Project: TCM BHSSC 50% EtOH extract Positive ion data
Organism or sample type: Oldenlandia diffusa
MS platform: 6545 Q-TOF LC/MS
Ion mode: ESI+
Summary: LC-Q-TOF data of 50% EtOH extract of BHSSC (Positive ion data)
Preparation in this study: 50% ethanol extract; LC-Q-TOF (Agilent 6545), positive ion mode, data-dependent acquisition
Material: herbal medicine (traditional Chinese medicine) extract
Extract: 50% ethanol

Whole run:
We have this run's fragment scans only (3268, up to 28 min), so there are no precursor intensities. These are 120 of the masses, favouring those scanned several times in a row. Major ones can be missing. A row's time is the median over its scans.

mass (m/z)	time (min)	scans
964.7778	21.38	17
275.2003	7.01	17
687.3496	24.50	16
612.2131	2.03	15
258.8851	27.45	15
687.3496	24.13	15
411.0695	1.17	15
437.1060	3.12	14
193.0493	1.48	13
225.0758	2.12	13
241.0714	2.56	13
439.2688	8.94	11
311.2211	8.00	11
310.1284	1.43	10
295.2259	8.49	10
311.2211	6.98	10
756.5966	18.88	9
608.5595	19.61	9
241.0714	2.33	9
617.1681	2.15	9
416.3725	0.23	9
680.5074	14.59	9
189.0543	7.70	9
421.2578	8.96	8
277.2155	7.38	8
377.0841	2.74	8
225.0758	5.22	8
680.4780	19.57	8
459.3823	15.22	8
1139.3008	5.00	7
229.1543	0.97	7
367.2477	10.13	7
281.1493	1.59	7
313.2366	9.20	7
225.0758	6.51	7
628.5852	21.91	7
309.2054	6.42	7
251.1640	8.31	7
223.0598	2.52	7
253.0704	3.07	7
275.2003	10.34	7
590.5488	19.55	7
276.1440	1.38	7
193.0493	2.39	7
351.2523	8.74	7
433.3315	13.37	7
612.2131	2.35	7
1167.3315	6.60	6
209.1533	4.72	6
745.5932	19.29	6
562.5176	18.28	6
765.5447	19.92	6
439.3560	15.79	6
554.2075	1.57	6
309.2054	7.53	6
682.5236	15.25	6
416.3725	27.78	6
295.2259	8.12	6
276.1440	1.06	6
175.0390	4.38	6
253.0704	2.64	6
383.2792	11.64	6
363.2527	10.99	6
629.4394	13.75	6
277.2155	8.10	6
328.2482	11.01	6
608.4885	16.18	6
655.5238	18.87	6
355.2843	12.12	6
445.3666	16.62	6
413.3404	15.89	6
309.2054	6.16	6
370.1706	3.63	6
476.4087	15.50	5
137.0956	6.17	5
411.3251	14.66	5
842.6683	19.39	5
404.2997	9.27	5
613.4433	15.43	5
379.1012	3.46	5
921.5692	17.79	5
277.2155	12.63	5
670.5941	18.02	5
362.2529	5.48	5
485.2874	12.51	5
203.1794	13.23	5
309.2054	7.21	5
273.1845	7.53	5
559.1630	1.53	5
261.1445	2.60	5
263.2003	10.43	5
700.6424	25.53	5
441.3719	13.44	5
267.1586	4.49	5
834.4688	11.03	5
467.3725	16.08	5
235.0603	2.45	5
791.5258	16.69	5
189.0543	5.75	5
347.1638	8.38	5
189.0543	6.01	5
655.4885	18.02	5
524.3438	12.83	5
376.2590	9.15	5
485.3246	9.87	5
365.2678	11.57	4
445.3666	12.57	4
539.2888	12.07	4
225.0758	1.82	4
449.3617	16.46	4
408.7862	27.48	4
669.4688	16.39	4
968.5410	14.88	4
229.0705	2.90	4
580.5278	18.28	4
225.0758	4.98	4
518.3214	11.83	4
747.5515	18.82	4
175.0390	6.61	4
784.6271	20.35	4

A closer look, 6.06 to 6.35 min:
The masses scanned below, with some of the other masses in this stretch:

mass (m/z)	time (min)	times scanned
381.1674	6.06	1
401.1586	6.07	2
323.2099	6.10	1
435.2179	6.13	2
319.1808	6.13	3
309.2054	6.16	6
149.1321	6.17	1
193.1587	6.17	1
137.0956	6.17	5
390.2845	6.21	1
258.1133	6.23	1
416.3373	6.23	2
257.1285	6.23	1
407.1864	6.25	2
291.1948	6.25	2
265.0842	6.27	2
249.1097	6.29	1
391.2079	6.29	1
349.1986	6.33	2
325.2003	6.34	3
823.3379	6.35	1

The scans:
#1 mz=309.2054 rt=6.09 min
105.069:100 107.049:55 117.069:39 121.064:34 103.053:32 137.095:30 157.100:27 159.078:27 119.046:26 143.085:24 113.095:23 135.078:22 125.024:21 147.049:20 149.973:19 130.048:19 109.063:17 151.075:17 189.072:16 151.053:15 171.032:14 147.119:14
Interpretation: The ion is C18H29O4+.
Peak assignments: 103.053: C8H7+ | 105.069: C8H9+ | 107.049: C7H7O+ | 113.095: C7H13O+ | 117.069: C9H9+ | 121.064: C8H9O+ | 137.095: C9H13O+ | 143.085: C11H11+ | 151.053: C12H7+ | 151.075: C9H11O2+ | 157.100: C12H13+

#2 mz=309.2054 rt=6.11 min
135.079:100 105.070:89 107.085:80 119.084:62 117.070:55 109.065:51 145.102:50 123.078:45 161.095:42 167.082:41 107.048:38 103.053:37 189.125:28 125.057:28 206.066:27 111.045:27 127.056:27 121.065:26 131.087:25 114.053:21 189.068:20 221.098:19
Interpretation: The ion is C18H29O4+.

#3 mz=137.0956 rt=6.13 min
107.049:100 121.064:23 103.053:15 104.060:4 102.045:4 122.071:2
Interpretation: The ion is C9H13O+.
Peak assignments: 103.053: C8H7+ | 107.049: C7H7O+ | 121.064: C8H9O+

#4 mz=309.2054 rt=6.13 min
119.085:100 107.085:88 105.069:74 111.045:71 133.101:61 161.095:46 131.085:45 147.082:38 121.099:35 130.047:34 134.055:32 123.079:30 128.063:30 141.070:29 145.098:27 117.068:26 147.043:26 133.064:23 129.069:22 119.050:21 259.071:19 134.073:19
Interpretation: The ion is C18H29O4+.
Peak assignments: 105.069: C8H9+ | 107.085: C8H11+ | 119.050: C8H7O+ | 119.085: C9H11+ | 123.079: C8H11O+ | 129.069: C10H9+ | 131.085: C10H11+ | 133.064: C9H9O+ | 141.070: C11H9+ | 147.043: C9H7O2+ | 161.095: C11H13O+

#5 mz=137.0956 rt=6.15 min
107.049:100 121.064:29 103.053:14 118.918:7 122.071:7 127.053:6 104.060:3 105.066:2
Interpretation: C9H13O+; most likely C9H12O as [M+H]+. No structure assigned.
Peak assignments: 103.053: C8H7+ | 107.049: C7H7O+ | 121.064: C8H9O+
Possible structures for C9H12O [M+H]+ (probability): 2,3,6-Trimethylphenol, Cc1ccc(C)c(O)c1C (0.08) | Mesitol, Cc1cc(C)c(O)c(C)c1 (0.08) | 3,4,5-trimethylphenol, Cc1cc(O)cc(C)c1C (0.05) | 2,4-Dimethylanisole, COc1ccc(C)cc1C (0.04) | 2,3,5-trimethylphenol, Cc1cc(C)c(C)c(O)c1 (0.03) | none of these (0.72)

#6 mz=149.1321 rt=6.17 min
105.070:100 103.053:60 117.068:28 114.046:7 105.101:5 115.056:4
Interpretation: Tentative composition C11H17+.
Peak assignments: 105.070: C8H9+

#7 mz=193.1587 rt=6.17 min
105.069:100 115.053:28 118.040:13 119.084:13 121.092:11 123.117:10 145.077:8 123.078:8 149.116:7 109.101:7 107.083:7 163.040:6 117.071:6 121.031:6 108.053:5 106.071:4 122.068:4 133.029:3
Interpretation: Tentative composition C13H21O+. This ion alone may not settle the call.
Peak assignments: 105.069: C8H9+ | 109.101: C8H13+ | 123.117: C9H15+

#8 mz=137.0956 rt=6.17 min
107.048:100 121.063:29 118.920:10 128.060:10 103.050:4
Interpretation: Tentative composition C9H13O+. Possibly formed in the source.
Peak assignments: 107.048: C7H7O+

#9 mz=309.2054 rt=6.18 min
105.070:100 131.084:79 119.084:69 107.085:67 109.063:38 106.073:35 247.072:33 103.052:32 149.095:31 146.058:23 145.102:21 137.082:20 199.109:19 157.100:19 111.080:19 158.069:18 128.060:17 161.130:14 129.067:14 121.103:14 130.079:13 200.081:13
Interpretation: The ion is C18H29O4+. Much of the strong signal is not assigned to this ion.

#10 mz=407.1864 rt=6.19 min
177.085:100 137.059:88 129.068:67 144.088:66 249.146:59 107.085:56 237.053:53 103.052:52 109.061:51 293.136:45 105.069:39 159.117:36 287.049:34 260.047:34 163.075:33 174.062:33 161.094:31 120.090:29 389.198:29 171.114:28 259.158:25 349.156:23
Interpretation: Small ions: 107.085 C8H11+, 105.069 C8H9+. No confident formula. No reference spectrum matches.

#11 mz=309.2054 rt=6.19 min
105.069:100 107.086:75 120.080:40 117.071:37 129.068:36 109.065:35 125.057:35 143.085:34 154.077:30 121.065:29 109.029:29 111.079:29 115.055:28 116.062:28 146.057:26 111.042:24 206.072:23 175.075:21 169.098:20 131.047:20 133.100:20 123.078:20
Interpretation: Small ions: 120.080 C8H10N+, 109.065 C7H9O+. No confident formula. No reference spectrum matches.

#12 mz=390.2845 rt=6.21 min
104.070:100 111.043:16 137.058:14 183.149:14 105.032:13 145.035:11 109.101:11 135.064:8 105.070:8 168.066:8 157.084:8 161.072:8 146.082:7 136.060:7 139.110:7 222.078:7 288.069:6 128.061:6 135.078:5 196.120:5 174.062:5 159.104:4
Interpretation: Small ions: 135.064 C5H11O4+, 109.101 C8H13+, 105.070 C8H9+, 104.070 C4H10NO2+. Candidate ion formulas, none certain: C20H40NO6+, score 0.45. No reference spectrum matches.

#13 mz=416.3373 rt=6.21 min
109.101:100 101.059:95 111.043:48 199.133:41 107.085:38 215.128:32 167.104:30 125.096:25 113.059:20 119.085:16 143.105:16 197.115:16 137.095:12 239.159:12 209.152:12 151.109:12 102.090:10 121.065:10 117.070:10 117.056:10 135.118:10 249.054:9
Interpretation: Small ions: 125.096 C8H13O+, 119.085 C9H11+, 111.043 C6H7O2+, 109.101 C8H13+, 107.085 C8H11+, 101.059 C5H9O2+. Candidate ion formulas, none certain: C23H46NO5+, score 0.20. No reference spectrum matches.

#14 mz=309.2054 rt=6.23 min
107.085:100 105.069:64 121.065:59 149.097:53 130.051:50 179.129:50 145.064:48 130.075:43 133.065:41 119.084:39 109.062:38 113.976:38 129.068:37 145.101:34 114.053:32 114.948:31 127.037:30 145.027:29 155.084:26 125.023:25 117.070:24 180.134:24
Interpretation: The ion is C18H29O4+. Much of the strong signal is not assigned to this ion.

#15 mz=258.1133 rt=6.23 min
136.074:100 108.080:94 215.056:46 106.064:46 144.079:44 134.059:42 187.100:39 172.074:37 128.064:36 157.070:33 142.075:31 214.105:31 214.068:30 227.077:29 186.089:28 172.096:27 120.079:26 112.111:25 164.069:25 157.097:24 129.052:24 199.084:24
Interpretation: Small ions: 112.111 C7H14N+, 106.064 C7H8N+. No confident formula. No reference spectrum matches.

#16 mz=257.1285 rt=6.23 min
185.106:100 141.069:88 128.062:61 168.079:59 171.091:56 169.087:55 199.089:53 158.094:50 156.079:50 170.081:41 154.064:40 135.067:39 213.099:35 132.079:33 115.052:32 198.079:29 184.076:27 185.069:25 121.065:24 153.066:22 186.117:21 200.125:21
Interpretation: Small ions: 171.091 C11H11N2+, 141.069 C11H9+. No confident formula. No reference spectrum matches.

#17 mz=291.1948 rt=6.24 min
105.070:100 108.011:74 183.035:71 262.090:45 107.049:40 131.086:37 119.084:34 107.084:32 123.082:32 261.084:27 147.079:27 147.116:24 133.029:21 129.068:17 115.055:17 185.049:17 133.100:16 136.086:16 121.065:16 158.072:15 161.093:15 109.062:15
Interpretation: The ion is C18H27O3+. Much of the strong signal is not assigned to this ion.

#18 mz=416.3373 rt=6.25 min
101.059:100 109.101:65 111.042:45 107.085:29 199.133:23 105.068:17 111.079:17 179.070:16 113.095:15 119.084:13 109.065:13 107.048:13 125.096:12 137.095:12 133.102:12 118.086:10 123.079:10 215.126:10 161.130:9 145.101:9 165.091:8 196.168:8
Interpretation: Small ions: 125.096 C8H13O+, 118.086 C5H12NO2+, 109.101 C8H13+, 107.085 C8H11+, 107.048 C7H7O+, 101.059 C5H9O2+. No confident formula. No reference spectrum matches.

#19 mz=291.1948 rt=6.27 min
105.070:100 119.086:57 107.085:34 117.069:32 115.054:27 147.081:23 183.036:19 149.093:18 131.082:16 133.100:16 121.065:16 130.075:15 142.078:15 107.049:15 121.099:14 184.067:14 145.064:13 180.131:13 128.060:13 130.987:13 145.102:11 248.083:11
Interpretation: The ion is C18H27O3+.
Peak assignments: 105.070: C8H9+ | 107.049: C7H7O+ | 107.085: C8H11+ | 115.054: C9H7+ | 117.069: C9H9+ | 121.065: C8H9O+ | 142.078: C11H10+• | 145.064: C10H9O+ | 147.081: C10H11O+

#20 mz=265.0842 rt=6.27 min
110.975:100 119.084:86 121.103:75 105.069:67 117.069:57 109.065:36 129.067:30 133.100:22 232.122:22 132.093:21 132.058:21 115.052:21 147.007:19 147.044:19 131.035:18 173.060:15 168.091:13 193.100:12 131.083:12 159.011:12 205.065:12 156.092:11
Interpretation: Small ions: 117.069 C9H9+, 109.065 C7H9O+, 105.069 C8H9+. No confident formula. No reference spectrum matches.

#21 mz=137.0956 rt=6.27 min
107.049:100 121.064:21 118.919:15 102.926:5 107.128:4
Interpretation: C9H13O+; most likely C9H12O as [M+H]+. No structure assigned.
Peak assignments: 107.049: C7H7O+ | 121.064: C8H9O+
Possible structures for C9H12O [M+H]+ (probability): 2,3,6-Trimethylphenol, Cc1ccc(C)c(O)c1C (0.16) | Mesitol, Cc1cc(C)c(O)c(C)c1 (0.13) | 3,4,5-trimethylphenol, Cc1cc(O)cc(C)c1C (0.05) | 2,4-Dimethylanisole, COc1ccc(C)cc1C (0.04) | 2,3,5-trimethylphenol, Cc1cc(C)c(C)c(O)c1 (0.03) | none of these (0.59)

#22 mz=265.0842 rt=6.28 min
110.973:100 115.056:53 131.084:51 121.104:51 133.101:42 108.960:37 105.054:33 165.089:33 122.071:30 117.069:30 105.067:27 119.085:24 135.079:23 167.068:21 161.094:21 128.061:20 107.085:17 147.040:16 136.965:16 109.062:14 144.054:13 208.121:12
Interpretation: Small ions: 144.054 C8H6N3+, 119.085 C9H11+, 117.069 C9H9+, 107.085 C8H11+, 105.054 C4H9O3+. No confident formula. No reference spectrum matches.

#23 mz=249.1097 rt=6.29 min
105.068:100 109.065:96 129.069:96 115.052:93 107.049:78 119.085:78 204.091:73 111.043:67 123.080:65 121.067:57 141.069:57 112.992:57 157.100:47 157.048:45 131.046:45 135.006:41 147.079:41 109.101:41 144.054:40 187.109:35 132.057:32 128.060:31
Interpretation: Small ions: 157.100 C12H13+, 141.069 C11H9+, 129.069 C10H9+, 123.080 C8H11O+, 119.085 C9H11+, 109.101 C8H13+, 107.049 C7H7O+. No confident formula. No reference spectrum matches.

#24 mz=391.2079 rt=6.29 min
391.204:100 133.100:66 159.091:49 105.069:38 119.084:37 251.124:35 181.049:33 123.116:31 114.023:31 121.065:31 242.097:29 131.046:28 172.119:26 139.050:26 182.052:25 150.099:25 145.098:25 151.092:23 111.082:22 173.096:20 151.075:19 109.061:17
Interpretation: Small ions: 159.091 C10H11N2+, 123.116 C9H15+, 105.069 C8H9+. No confident formula. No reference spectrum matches.

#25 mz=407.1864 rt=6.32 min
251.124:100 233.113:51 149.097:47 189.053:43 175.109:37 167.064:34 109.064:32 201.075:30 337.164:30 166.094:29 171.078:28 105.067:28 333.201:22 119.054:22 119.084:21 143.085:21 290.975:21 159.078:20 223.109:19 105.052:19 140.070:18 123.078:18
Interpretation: Small ions: 143.085 C11H11+, 140.070 C7H10NO2+, 109.064 C7H9O+. No confident formula. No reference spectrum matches.

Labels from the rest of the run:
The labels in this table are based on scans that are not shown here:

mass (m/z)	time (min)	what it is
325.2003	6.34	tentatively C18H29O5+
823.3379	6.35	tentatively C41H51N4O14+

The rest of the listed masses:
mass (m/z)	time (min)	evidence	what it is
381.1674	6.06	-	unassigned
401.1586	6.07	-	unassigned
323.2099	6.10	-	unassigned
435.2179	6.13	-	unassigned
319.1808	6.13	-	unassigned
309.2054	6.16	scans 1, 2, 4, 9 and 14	C18H29O4+
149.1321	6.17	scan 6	tentatively C11H17+
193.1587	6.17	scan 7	tentatively C13H21O+
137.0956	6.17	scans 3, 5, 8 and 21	probably C9H12O [M+H]+
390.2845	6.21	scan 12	unassigned
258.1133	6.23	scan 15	unassigned
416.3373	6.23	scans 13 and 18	unassigned
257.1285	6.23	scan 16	unassigned
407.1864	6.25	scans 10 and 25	unassigned
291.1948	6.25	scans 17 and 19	probably C18H27O3+ (the spectrum may be mixed)
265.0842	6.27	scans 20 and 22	unassigned
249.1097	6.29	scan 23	unassigned
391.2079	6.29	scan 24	unassigned
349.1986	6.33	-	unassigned